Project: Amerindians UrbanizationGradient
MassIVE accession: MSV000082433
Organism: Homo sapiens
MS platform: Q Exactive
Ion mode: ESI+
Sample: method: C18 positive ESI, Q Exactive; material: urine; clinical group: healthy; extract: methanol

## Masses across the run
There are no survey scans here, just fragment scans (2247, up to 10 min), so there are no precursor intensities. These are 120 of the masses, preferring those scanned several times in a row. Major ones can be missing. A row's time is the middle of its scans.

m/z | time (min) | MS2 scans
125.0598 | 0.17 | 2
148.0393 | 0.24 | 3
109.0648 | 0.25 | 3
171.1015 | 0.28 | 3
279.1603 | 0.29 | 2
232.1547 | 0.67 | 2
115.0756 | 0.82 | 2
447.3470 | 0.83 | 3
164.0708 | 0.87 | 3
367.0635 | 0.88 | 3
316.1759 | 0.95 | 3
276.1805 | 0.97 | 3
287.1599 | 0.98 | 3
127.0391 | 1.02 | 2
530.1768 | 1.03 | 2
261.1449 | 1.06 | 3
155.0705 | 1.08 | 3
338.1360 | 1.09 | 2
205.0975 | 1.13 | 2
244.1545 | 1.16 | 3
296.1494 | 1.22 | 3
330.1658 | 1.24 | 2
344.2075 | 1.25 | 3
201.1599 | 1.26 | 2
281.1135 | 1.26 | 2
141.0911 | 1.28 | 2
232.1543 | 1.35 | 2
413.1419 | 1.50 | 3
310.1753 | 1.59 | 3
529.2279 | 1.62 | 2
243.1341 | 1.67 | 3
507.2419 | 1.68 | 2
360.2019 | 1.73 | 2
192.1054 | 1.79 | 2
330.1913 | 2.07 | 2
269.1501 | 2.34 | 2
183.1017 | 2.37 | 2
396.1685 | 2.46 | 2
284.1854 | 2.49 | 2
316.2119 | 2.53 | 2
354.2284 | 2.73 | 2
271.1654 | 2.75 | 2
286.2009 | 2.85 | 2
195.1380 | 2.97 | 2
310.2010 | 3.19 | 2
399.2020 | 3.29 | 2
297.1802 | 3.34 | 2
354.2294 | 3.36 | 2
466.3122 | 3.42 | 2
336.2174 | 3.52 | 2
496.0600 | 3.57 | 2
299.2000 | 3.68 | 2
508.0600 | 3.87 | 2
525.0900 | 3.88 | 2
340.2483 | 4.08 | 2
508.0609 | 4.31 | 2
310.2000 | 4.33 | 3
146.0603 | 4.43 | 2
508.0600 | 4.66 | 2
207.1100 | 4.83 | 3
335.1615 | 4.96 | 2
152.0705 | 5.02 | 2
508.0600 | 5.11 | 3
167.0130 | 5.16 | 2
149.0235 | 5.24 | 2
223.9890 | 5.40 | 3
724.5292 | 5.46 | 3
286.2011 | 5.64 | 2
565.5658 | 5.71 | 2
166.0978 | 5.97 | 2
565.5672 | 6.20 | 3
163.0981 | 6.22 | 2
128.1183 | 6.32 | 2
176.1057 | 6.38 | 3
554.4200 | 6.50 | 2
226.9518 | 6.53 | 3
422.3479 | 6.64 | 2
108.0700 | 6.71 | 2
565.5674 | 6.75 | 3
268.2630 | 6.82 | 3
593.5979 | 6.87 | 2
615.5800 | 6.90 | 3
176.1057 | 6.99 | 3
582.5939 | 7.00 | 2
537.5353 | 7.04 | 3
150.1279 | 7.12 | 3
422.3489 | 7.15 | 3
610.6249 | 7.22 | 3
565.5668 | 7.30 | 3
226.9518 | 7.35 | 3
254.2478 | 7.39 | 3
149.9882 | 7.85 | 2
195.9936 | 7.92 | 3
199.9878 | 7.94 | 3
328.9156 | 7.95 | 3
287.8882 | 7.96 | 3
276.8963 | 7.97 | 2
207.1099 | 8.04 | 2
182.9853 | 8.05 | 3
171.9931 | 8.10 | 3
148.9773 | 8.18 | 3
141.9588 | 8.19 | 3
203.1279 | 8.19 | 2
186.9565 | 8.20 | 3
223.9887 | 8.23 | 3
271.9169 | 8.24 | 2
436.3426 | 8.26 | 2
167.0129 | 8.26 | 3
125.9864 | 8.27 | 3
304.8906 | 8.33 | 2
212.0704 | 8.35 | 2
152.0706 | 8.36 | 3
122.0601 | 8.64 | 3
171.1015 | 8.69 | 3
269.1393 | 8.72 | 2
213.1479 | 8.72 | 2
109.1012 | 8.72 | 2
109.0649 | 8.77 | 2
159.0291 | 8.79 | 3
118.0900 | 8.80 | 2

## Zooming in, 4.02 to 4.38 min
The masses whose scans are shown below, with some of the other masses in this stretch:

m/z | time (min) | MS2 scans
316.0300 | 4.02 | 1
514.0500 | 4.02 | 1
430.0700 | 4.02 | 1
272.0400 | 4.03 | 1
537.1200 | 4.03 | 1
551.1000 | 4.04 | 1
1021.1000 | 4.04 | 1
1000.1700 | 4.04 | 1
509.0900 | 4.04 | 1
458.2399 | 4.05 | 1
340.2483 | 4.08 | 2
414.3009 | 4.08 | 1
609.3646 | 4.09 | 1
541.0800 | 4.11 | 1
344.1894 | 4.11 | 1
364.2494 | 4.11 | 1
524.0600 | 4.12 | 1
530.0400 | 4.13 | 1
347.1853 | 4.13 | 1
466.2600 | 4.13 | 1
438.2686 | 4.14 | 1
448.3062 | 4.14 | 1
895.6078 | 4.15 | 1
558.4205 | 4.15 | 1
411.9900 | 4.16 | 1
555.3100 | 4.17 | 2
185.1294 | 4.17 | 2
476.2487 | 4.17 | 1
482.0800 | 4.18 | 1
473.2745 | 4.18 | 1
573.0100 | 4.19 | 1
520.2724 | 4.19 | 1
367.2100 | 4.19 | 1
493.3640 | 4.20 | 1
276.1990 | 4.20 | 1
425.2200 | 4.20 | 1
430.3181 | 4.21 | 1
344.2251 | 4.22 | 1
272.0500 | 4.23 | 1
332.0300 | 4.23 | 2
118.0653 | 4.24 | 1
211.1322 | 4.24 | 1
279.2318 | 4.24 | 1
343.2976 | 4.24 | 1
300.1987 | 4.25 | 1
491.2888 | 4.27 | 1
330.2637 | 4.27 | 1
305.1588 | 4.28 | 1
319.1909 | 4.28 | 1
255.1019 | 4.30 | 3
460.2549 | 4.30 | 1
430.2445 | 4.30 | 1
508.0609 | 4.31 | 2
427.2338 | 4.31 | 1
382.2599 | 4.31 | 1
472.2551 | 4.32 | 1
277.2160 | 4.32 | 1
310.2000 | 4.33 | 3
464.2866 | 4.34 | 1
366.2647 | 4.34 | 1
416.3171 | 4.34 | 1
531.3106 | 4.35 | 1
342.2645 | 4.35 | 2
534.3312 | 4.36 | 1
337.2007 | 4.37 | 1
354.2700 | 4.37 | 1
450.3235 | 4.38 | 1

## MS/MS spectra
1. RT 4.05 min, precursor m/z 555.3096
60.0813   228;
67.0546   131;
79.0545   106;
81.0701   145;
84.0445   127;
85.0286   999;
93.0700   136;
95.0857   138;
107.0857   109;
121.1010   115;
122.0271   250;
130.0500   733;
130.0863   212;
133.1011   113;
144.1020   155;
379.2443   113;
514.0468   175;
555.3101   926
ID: Ion formula probably C28H47N2O7S+. This ion alone may not settle the call. Confidence 0.62.
Peaks: m/z 555.3101 C28H47N2O7S+ precursor; m/z 144.1020 C7H14NO2+; m/z 133.1011 C10H13+; m/z 130.0863 C6H12NO2+; m/z 130.0500 C5H8NO3+; m/z 122.0271 C3H8NO2S+; m/z 121.1010 C9H13+; m/z 107.0857 C8H11+; m/z 95.0857 C7H11+; m/z 93.0700 C7H9+; m/z 85.0286 C4H5O2+; m/z 84.0445 C4H6NO+; m/z 81.0701 C6H9+; m/z 79.0545 C6H7+; m/z 67.0546 C5H7+; m/z 60.0813 C3H10N+

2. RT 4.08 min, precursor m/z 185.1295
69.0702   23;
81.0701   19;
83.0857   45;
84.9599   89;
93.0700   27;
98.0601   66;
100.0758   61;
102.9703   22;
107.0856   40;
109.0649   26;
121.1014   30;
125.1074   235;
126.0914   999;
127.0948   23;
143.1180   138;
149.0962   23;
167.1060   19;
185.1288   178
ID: Ion C9H17N2O2+, likely [M+H]+ of C9H16N2O2; structure open. Confidence 0.87.
Peaks: m/z 185.1288 C9H17N2O2+ precursor; m/z 143.1180 C7H15N2O+ (loss of C2H2O); m/z 126.0914 C7H12NO+ (loss of C2H5NO); m/z 125.1074 C7H13N2+ (loss of C2H4O2); m/z 107.0856 C8H11+ (loss of CH6N2O2); m/z 100.0758 C5H10NO+ (loss of C4H7NO); m/z 98.0601 C5H8NO+ (loss of C4H9NO); m/z 83.0857 C6H11+
Possible structures for C9H16N2O2 [M+H]+ (probability): N-[3-(2-oxopyrrolidin-1-yl)propyl]acetamide, CC(=O)NCCCN1CCCC1=O: 43%; none of these: 57%

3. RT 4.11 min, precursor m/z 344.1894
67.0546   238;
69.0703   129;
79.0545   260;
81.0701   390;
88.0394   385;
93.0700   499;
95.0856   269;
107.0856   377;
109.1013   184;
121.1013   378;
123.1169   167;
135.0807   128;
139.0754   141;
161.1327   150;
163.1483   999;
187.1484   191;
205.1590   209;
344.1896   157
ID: Ion formula probably C17H30NO4S+. Confidence 0.88.
Peaks: m/z 344.1896 C17H30NO4S+ precursor; m/z 205.1590 C14H21O+; m/z 187.1484 C14H19+; m/z 163.1483 C12H19+; m/z 161.1327 C12H17+; m/z 139.0754 C8H11O2+; m/z 135.0807 C9H11O+; m/z 123.1169 C9H15+; m/z 121.1013 C9H13+; m/z 109.1013 C8H13+; m/z 107.0856 C8H11+; m/z 95.0856 C7H11+; m/z 93.0700 C7H9+; m/z 88.0394 C3H6NO2+; m/z 81.0701 C6H9+; m/z 79.0545 C6H7+; m/z 69.0703 C5H9+; m/z 67.0546 C5H7+

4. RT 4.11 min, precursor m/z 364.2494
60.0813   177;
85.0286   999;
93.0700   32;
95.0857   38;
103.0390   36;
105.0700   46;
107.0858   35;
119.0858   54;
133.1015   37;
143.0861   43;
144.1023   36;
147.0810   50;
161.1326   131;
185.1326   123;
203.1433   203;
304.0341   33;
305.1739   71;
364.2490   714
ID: [M+H]+ of CAR 14:4, C21H33NO4 (rule-based lipid annotation).
Peaks: m/z 364.2490 C21H34NO4+ precursor; m/z 305.1739 C18H25O4+ (loss of C3H9N); m/z 203.1433 C14H19O+; m/z 185.1326 C14H17+; m/z 161.1326 C12H17+; m/z 147.0810 C10H11O+; m/z 143.0861 C11H11+; m/z 119.0858 C9H11+; m/z 105.0700 C8H9+; m/z 85.0286 C4H5O2+; m/z 60.0813 C3H10N+

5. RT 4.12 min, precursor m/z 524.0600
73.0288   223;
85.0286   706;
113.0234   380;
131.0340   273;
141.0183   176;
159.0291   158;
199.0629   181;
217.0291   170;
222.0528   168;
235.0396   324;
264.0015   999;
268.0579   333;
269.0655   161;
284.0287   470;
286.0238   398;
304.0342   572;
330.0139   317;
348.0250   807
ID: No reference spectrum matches. No confident formula. Fragments with one fitting formula: 113.0234 C5H5O3+, 85.0286 C4H5O2+, 73.0288 C3H5O2+.

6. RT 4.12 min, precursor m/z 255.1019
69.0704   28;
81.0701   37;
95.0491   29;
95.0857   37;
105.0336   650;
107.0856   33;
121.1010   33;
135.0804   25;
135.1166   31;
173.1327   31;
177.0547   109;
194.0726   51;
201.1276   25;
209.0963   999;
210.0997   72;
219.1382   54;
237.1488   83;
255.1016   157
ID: Tentative: Ketoprofen (C16H14O3, [M+H]+), O=C(O)C(C)c1cccc(C(=O)c2ccccc2)c1, or a close isomer. Compound class: Benzenoids > Benzene and substituted derivatives.
Peaks: m/z 255.1016 C16H15O3+ precursor; m/z 209.0963 C15H13O+ (loss of CH2O2); m/z 177.0547 C10H9O3+ (loss of C6H6); m/z 105.0336 C7H5O+

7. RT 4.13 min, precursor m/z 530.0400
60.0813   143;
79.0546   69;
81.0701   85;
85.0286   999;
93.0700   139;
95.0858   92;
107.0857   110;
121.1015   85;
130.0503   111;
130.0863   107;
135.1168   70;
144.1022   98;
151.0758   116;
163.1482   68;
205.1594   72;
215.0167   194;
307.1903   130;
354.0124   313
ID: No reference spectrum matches. No confident formula. Fragments with one fitting formula: 163.1482 C12H19+, 144.1022 C7H14NO2+, 135.1168 C10H15+, 130.0503 C5H8NO3+, 121.1015 C9H13+, 107.0857 C8H11+, 95.0858 C7H11+, 93.0700 C7H9+, 85.0286 C4H5O2+, 81.0701 C6H9+, 79.0546 C6H7+, 60.0813 C3H10N+.

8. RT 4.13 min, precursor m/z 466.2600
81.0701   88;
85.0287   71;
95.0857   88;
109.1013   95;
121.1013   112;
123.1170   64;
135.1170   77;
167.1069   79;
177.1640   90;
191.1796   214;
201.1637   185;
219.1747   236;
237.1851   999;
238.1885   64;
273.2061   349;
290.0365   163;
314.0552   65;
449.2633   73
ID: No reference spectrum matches. Candidate ion formulas, none certain: C28H36NO5+, score 0.59. Top candidate: [M+H]+ of C28H35NO5. Under C28H36NO5+: peaks explained: 273.2061 C15H29O4+, 237.1851 C15H25O2+, 219.1747 C15H23O+, 201.1637 C15H21+, 191.1796 C14H23+, 177.1640 C13H21+, 167.1069 C10H15O2+, 135.1170 C10H15+, 123.1170 C9H15+, 121.1013 C9H13+, 109.1013 C8H13+, 95.0857 C7H11+, 85.0287 C4H5O2+, 81.0701 C6H9+.

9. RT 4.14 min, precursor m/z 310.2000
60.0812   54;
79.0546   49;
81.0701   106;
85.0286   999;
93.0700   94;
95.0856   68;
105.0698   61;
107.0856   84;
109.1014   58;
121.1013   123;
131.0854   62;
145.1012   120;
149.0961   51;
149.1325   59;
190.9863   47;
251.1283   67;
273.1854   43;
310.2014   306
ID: [M+H]+ of CAR 10:3, C17H27NO4 (rule-based lipid annotation).
Peaks: m/z 310.2014 C17H28NO4+ precursor; m/z 251.1283 C14H19O4+ (loss of C3H9N); m/z 149.1325 C11H17+; m/z 149.0961 C10H13O+; m/z 145.1012 C11H13+; m/z 131.0854 C10H11+; m/z 121.1013 C9H13+; m/z 109.1014 C8H13+; m/z 107.0856 C8H11+; m/z 105.0698 C8H9+; m/z 95.0856 C7H11+; m/z 93.0700 C7H9+; m/z 85.0286 C4H5O2+; m/z 81.0701 C6H9+; m/z 79.0546 C6H7+; m/z 60.0812 C3H10N+

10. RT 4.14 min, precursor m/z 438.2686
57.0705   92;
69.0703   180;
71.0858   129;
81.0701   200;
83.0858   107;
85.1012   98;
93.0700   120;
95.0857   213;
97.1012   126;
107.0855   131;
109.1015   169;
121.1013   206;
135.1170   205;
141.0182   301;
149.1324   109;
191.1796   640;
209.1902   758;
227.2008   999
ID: Ion C20H40NO9+, likely [M+NH4]+ of C20H36O9; structure open. Confidence 0.99. Likely class: Fatty Acyls.
Peaks: m/z 227.2008 C14H27O2+; m/z 209.1902 C14H25O+; m/z 191.1796 C14H23+; m/z 149.1324 C11H17+; m/z 141.0182 C6H5O4+; m/z 135.1170 C10H15+; m/z 121.1013 C9H13+; m/z 109.1015 C8H13+; m/z 107.0855 C8H11+; m/z 97.1012 C7H13+; m/z 95.0857 C7H11+; m/z 93.0700 C7H9+; m/z 85.1012 C6H13+; m/z 83.0858 C6H11+; m/z 81.0701 C6H9+; m/z 71.0858 C5H11+; m/z 69.0703 C5H9+; m/z 57.0705 C4H9+

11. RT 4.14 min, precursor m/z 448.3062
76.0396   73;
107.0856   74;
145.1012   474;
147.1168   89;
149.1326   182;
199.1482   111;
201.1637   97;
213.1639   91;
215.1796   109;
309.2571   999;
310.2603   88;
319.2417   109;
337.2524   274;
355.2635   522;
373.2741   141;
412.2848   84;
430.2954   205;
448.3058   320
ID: The ion is C26H42NO5+. Confidence 1.00. Likely class: Steroids and steroid derivatives.
Peaks: m/z 448.3058 C26H42NO5+ precursor; m/z 430.2954 C26H40NO4+ (loss of H2O); m/z 412.2848 C26H38NO3+ (loss of 2 H2O); m/z 373.2741 C24H37O3+ (loss of C2H5NO2); m/z 355.2635 C24H35O2+ (loss of C2H7NO3); m/z 337.2524 C24H33O+; m/z 319.2417 C24H31+; m/z 309.2571 C23H33+; m/z 215.1796 C16H23+; m/z 213.1639 C16H21+; m/z 201.1637 C15H21+; m/z 199.1482 C15H19+; m/z 149.1326 C11H17+; m/z 147.1168 C11H15+; m/z 145.1012 C11H13+; m/z 107.0856 C8H11+; m/z 76.0396 C2H6NO2+

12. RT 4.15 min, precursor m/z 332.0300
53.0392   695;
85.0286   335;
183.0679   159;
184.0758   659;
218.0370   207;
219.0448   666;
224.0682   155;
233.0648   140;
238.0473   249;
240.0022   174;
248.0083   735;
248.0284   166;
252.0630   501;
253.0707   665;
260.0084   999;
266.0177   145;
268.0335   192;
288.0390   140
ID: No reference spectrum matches. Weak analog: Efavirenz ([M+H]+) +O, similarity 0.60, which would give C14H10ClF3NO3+. Candidate ion formulas, none certain: C17H9ClF2NO2+, score 0.46. Precursor loses HPO3 to 252.0630. Fragments with one fitting formula: 85.0286 C4H5O2+, 53.0392 C4H5+.

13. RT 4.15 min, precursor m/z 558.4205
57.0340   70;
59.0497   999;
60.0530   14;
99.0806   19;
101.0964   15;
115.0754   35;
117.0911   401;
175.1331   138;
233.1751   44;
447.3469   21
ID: C27H56O10, seen as [M+NH4]+; assigned to PPG (9), CC(O)COC(C)COC(C)COC(C)COC(C)COC(C)COC(C)COC(C)COC(C)CO. Confidence 0.97. Likely class: Organooxygen compounds.
Peaks: m/z 233.1751 C12H25O4+; m/z 175.1331 C9H19O3+; m/z 117.0911 C6H13O2+; m/z 59.0497 C3H7O+; m/z 57.0340 C3H5O+
Possible structures for C27H56O10 [M+NH4]+ (probability): PPG (9), CC(O)COC(C)COC(C)COC(C)COC(C)COC(C)COC(C)COC(C)COC(C)CO: 97%; none of these: 3%

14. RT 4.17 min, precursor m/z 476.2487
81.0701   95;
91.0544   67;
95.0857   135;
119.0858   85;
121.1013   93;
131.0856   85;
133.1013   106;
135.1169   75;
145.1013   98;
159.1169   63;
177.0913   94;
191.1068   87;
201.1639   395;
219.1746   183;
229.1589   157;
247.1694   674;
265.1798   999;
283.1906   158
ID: Ion C22H38NO10+, likely [M+NH4]+ of C22H34O10; structure open. Confidence 0.98.
Peaks: m/z 283.1906 C16H27O4+; m/z 265.1798 C16H25O3+; m/z 247.1694 C16H23O2+; m/z 229.1589 C16H21O+; m/z 219.1746 C15H23O+; m/z 201.1639 C15H21+; m/z 191.1068 C12H15O2+; m/z 177.0913 C11H13O2+; m/z 159.1169 C12H15+; m/z 145.1013 C11H13+; m/z 135.1169 C10H15+; m/z 133.1013 C10H13+; m/z 131.0856 C10H11+; m/z 121.1013 C9H13+; m/z 119.0858 C9H11+; m/z 95.0857 C7H11+; m/z 91.0544 C7H7+; m/z 81.0701 C6H9+

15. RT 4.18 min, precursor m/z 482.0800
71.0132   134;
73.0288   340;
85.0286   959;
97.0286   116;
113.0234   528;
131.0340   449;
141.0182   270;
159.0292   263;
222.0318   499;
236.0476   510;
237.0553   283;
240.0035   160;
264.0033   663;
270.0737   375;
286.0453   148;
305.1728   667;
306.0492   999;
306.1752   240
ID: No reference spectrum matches. No confident formula. Precursor loses C6H8O6 to 306.0492. Fragments with one fitting formula: 113.0234 C5H5O3+, 97.0286 C5H5O2+, 85.0286 C4H5O2+, 73.0288 C3H5O2+, 71.0132 C3H3O2+.

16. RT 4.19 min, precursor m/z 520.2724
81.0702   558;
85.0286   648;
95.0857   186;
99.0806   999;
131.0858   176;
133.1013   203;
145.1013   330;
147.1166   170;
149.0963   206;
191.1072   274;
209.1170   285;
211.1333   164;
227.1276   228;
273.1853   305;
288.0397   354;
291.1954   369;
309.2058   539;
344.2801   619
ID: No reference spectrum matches. Candidate ion formulas, none certain: C28H42NO6S+, score 0.21. Fragments with one fitting formula: 149.0963 C10H13O+, 147.1166 C11H15+, 145.1013 C11H13+, 133.1013 C10H13+, 131.0858 C10H11+, 99.0806 C6H11O+, 95.0857 C7H11+, 85.0286 C4H5O2+, 81.0702 C6H9+.

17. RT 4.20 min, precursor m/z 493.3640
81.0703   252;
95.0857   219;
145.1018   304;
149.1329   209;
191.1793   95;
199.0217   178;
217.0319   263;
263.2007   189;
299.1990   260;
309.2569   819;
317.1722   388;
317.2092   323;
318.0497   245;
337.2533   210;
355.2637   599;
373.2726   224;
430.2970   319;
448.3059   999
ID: Ion formula probably C28H49N2O5+.

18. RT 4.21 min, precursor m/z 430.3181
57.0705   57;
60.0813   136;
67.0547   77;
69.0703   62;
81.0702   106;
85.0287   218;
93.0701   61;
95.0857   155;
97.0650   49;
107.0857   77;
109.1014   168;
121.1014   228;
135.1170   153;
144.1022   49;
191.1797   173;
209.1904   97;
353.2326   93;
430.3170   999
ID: Level 3: CAR 16:1;O2 | C23H43NO6 | [M+H]+.
Peaks: m/z 430.3170 C23H44NO6+ precursor; m/z 353.2326 C20H33O5+; m/z 209.1904 C14H25O+; m/z 191.1797 C14H23+; m/z 144.1022 C7H14NO2+; m/z 135.1170 C10H15+; m/z 121.1014 C9H13+; m/z 109.1014 C8H13+; m/z 107.0857 C8H11+; m/z 97.0650 C6H9O+; m/z 95.0857 C7H11+; m/z 93.0701 C7H9+; m/z 85.0287 C4H5O2+; m/z 81.0702 C6H9+; m/z 69.0703 C5H9+; m/z 67.0547 C5H7+; m/z 60.0813 C3H10N+; m/z 57.0705 C4H9+

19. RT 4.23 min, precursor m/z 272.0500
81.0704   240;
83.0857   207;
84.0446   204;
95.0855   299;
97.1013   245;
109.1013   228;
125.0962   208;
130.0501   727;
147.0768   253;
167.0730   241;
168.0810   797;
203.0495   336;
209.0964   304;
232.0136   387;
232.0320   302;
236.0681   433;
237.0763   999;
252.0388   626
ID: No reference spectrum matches. No confident formula. Fragments with one fitting formula: 147.0768 C5H11N2O3+, 130.0501 C5H8NO3+, 84.0446 C4H6NO+.

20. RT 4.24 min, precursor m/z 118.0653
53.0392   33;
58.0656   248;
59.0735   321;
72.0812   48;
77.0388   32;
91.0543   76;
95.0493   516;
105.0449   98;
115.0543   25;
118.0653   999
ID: The ion is C8H8N+.

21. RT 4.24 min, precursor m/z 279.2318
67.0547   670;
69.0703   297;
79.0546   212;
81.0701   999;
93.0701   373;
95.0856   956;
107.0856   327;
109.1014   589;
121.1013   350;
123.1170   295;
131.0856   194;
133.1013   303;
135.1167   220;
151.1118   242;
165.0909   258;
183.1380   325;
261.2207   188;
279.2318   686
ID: The ion is C18H31O2+. Confidence 1.00. Likely class: Fatty Acyls.
Peaks: m/z 279.2318 C18H31O2+ precursor; m/z 261.2207 C18H29O+ (loss of H2O); m/z 183.1380 C11H19O2+ (loss of C7H12); m/z 165.0909 C10H13O2+; m/z 151.1118 C10H15O+; m/z 135.1167 C10H15+; m/z 133.1013 C10H13+; m/z 131.0856 C10H11+; m/z 123.1170 C9H15+; m/z 121.1013 C9H13+; m/z 109.1014 C8H13+; m/z 107.0856 C8H11+; m/z 95.0856 C7H11+; m/z 93.0701 C7H9+; m/z 81.0701 C6H9+; m/z 79.0546 C6H7+; m/z 69.0703 C5H9+; m/z 67.0547 C5H7+

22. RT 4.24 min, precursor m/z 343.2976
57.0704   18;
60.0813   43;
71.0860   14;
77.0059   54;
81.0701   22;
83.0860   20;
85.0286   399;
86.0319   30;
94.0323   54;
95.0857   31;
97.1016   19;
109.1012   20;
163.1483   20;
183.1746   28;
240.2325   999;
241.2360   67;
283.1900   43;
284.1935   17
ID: C19H39N2O3, [M]+: Lauramidopropyl betaine or an isomer (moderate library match). CCCCCCCCCCCC(=O)NCCC[N+](C)(C)CC(=O)O Branching and double-bond position are not determined by this spectrum. Compound class: Carboxylic acids and derivatives.
Peaks: m/z 240.2325 C15H30NO+; m/z 109.1012 C8H13+; m/z 95.0857 C7H11+; m/z 71.0860 C5H11+; m/z 57.0704 C4H9+

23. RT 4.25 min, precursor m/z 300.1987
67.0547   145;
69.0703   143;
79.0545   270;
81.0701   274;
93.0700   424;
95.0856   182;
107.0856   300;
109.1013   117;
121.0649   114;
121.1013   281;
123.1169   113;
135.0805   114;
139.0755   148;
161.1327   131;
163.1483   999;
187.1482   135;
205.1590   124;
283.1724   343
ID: The ion is C16H30NO2S+. Confidence 0.93.
Peaks: m/z 283.1724 C16H27O2S+ (loss of NH3); m/z 205.1590 C14H21O+; m/z 187.1482 C14H19+; m/z 163.1483 C12H19+; m/z 161.1327 C12H17+; m/z 139.0755 C8H11O2+; m/z 135.0805 C9H11O+; m/z 123.1169 C9H15+; m/z 121.1013 C9H13+; m/z 121.0649 C8H9O+; m/z 109.1013 C8H13+; m/z 107.0856 C8H11+; m/z 95.0856 C7H11+; m/z 93.0700 C7H9+; m/z 81.0701 C6H9+; m/z 79.0545 C6H7+; m/z 69.0703 C5H9+; m/z 67.0547 C5H7+

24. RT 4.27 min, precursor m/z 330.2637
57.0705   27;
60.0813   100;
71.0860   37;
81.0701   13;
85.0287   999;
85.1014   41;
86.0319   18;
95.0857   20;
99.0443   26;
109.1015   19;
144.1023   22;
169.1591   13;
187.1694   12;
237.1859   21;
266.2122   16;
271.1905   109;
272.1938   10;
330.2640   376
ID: [M+H]+ of CAR 11:0, C18H35NO4 (rule-based lipid annotation).
Peaks: m/z 330.2640 C18H36NO4+ precursor; m/z 271.1905 C15H27O4+ (loss of C3H9N); m/z 85.1014 C6H13+; m/z 85.0287 C4H5O2+; m/z 60.0813 C3H10N+

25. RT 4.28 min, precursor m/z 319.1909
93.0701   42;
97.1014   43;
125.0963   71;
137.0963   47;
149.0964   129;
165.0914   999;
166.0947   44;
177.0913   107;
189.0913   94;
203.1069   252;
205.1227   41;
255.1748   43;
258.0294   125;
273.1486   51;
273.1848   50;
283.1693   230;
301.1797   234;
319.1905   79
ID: The ion is C19H27O4+. Confidence 1.00.
Peaks: m/z 319.1905 C19H27O4+ precursor; m/z 301.1797 C19H25O3+ (loss of H2O); m/z 283.1693 C19H23O2+ (loss of 2 H2O); m/z 273.1848 C18H25O2+ (loss of CH2O2); m/z 273.1486 C17H21O3+ (loss of C2H6O); m/z 255.1748 C18H23O+ (loss of CH2O2 + H2O); m/z 205.1227 C13H17O2+; m/z 203.1069 C13H15O2+; m/z 189.0913 C12H13O2+; m/z 177.0913 C11H13O2+; m/z 165.0914 C10H13O2+; m/z 149.0964 C10H13O+; m/z 137.0963 C9H13O+; m/z 125.0963 C8H13O+; m/z 97.1014 C7H13+; m/z 93.0701 C7H9+

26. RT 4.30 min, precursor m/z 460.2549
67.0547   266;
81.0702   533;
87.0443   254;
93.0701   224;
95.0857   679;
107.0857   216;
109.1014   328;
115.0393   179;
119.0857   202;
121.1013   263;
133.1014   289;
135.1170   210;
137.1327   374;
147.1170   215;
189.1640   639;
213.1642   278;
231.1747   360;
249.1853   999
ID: Ion C22H38NO9+, likely [M+NH4]+ of C22H34O9; structure open. Confidence 0.97.
Peaks: m/z 249.1853 C16H25O2+; m/z 231.1747 C16H23O+; m/z 213.1642 C16H21+; m/z 189.1640 C14H21+; m/z 147.1170 C11H15+; m/z 137.1327 C10H17+; m/z 135.1170 C10H15+; m/z 133.1014 C10H13+; m/z 121.1013 C9H13+; m/z 119.0857 C9H11+; m/z 115.0393 C5H7O3+; m/z 109.1014 C8H13+; m/z 107.0857 C8H11+; m/z 95.0857 C7H11+; m/z 93.0701 C7H9+; m/z 87.0443 C4H7O2+; m/z 81.0702 C6H9+; m/z 67.0547 C5H7+

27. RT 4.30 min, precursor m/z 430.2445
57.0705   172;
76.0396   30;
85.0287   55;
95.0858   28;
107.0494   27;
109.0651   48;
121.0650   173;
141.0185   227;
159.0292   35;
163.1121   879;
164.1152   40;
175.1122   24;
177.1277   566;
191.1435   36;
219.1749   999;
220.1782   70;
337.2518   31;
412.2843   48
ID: Ion C21H36NO8+, likely [M+NH4]+ of C21H32O8; structure open. Confidence 0.95.
Peaks: m/z 219.1749 C15H23O+; m/z 177.1277 C12H17O+; m/z 163.1121 C11H15O+; m/z 141.0185 C6H5O4+; m/z 121.0650 C8H9O+; m/z 109.0651 C7H9O+; m/z 85.0287 C4H5O2+; m/z 57.0705 C4H9+

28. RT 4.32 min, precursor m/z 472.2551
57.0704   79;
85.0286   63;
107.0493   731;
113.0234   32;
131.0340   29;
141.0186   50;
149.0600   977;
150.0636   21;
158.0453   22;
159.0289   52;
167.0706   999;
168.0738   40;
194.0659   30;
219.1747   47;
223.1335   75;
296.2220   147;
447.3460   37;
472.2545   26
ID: Ion C23H38NO9+, likely [M+NH4]+ of C23H34O9; structure open. Confidence 0.91.
Peaks: m/z 472.2545 C23H38NO9+ precursor; m/z 296.2220 C17H30NO3+; m/z 223.1335 C13H19O3+; m/z 219.1747 C15H23O+; m/z 167.0706 C9H11O3+; m/z 159.0289 C6H7O5+; m/z 149.0600 C9H9O2+; m/z 141.0186 C6H5O4+; m/z 107.0493 C7H7O+; m/z 85.0286 C4H5O2+; m/z 57.0704 C4H9+
Possible structures for C23H34O9 [M+NH4]+ (probability): CC(C)(C)c1cc(CCC(=O)OC2OC(C(=O)O)C(O)C(O)C2O)cc(C(C)(C)C)c1O (in silico): 19%; none of these: 81%

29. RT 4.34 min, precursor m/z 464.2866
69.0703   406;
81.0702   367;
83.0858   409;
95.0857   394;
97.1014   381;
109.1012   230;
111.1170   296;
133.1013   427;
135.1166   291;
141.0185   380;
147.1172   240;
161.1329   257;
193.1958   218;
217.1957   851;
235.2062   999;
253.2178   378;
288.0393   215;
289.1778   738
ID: Ion C22H42NO9+, likely [M+NH4]+ of C22H38O9; structure open. Confidence 0.91.
Peaks: m/z 253.2178 C16H29O2+; m/z 235.2062 C16H27O+; m/z 217.1957 C16H25+; m/z 193.1958 C14H25+; m/z 161.1329 C12H17+; m/z 147.1172 C11H15+; m/z 141.0185 C6H5O4+; m/z 135.1166 C10H15+; m/z 133.1013 C10H13+; m/z 111.1170 C8H15+; m/z 109.1012 C8H13+; m/z 97.1014 C7H13+; m/z 95.0857 C7H11+; m/z 83.0858 C6H11+; m/z 81.0702 C6H9+; m/z 69.0703 C5H9+

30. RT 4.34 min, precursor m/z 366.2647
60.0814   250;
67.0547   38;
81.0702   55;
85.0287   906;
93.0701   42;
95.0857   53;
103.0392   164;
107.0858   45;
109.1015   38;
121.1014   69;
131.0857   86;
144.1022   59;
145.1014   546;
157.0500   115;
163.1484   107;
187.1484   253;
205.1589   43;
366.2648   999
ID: acylcarnitine; CAR 14:3; C21H35NO4; [M+H]+.
Peaks: m/z 366.2648 C21H36NO4+ precursor; m/z 205.1589 C14H21O+; m/z 187.1484 C14H19+; m/z 163.1484 C12H19+; m/z 157.0500 C7H9O4+; m/z 145.1014 C11H13+; m/z 144.1022 C7H14NO2+; m/z 131.0857 C10H11+; m/z 121.1014 C9H13+; m/z 109.1015 C8H13+; m/z 107.0858 C8H11+; m/z 103.0392 C4H7O3+; m/z 95.0857 C7H11+; m/z 93.0701 C7H9+; m/z 85.0287 C4H5O2+; m/z 81.0702 C6H9+; m/z 67.0547 C5H7+; m/z 60.0814 C3H10N+

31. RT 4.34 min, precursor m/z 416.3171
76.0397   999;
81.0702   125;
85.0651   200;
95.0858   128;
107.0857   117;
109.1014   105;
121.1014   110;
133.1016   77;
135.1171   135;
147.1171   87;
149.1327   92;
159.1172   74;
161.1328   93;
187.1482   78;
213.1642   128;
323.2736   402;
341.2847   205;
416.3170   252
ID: C26H43NO4, seen as [M+H-H2O]+. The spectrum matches Glycolithocholic acid, CC(CCC(=O)NCC(=O)O)C1CCC2C3CCC4CC(O)CCC4(C)C3CCC12C (MSI level 2). Class: Lipids and lipid-like molecules > Steroids and steroid derivatives.
Peaks: m/z 416.3170 C26H42NO3+ precursor; m/z 341.2847 C24H37O+ (loss of C2H5NO2); m/z 323.2736 C24H35+ (loss of C2H7NO3); m/z 213.1642 C16H21+; m/z 187.1482 C14H19+; m/z 161.1328 C12H17+; m/z 159.1172 C12H15+; m/z 149.1327 C11H17+; m/z 147.1171 C11H15+; m/z 135.1171 C10H15+; m/z 133.1016 C10H13+; m/z 121.1014 C9H13+; m/z 109.1014 C8H13+; m/z 107.0857 C8H11+; m/z 95.0858 C7H11+; m/z 85.0651 C5H9O+; m/z 81.0702 C6H9+; m/z 76.0397 C2H6NO2+

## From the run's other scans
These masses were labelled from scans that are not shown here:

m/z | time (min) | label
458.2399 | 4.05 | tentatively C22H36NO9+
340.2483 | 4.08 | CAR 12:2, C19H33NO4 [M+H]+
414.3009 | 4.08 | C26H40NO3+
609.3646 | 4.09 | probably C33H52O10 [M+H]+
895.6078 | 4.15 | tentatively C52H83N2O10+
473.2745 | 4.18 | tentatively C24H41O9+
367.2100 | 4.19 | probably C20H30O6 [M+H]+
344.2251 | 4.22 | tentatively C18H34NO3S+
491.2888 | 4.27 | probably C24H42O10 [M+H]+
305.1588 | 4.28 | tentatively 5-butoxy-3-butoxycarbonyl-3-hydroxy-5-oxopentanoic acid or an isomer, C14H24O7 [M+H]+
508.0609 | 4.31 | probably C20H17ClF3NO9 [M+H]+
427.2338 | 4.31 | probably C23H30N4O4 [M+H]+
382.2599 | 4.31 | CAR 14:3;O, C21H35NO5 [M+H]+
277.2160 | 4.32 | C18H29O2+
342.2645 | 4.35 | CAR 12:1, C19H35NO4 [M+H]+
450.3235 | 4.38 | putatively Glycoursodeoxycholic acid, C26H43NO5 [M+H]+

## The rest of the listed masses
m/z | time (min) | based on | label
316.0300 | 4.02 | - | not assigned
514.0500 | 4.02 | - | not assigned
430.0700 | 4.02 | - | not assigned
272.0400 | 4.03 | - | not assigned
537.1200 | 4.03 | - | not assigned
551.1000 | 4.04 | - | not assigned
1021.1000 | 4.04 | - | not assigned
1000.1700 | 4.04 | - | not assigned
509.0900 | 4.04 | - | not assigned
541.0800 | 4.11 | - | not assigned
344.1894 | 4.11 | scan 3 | tentatively C17H30NO4S+
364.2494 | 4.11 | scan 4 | CAR 14:4, C21H33NO4 [M+H]+
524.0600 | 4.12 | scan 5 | not assigned
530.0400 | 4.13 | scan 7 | not assigned
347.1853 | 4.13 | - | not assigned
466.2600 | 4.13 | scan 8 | not assigned
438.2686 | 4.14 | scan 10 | probably C20H36O9 [M+NH4]+
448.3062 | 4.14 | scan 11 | C26H42NO5+
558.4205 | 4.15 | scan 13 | PPG (9), C27H56O10 [M+NH4]+, usually a lab contaminant
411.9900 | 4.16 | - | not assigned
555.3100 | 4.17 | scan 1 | tentatively C28H47N2O7S+
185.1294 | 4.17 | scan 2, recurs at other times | probably C9H16N2O2 [M+H]+ (perhaps background, or a peak's tail)
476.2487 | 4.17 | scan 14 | probably C22H34O10 [M+NH4]+
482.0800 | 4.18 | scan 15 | not assigned
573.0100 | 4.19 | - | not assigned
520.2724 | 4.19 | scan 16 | not assigned
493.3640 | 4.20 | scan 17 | tentatively C28H49N2O5+
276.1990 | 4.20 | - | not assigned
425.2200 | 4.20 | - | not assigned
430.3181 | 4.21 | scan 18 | CAR 16:1;O2, C23H43NO6 [M+H]+
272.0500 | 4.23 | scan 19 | not assigned
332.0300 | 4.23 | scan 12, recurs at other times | not assigned (perhaps background, or a peak's tail)
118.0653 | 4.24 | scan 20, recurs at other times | probably C8H8N+ (perhaps background, or a peak's tail)
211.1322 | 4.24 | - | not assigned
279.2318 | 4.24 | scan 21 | C18H31O2+
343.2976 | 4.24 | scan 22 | tentatively Lauramidopropyl betaine or an isomer, C19H39N2O3 [M]+, usually a lab contaminant
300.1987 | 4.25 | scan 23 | C16H30NO2S+
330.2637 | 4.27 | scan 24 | CAR 11:0, C18H35NO4 [M+H]+
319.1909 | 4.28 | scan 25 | C19H27O4+
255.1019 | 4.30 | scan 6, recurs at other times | tentatively Ketoprofen or an isomer, C16H14O3 [M+H]+ (perhaps background, or a peak's tail)
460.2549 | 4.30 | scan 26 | probably C22H34O9 [M+NH4]+
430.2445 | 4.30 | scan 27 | probably C21H32O8 [M+NH4]+
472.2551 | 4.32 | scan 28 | probably C23H34O9 [M+NH4]+
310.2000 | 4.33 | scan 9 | CAR 10:3, C17H27NO4 [M+H]+
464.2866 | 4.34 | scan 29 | probably C22H38O9 [M+NH4]+
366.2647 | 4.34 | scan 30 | CAR 14:3, C21H35NO4 [M+H]+
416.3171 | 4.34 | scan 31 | putatively Glycolithocholic acid, C26H43NO4 [M+H-H2O]+
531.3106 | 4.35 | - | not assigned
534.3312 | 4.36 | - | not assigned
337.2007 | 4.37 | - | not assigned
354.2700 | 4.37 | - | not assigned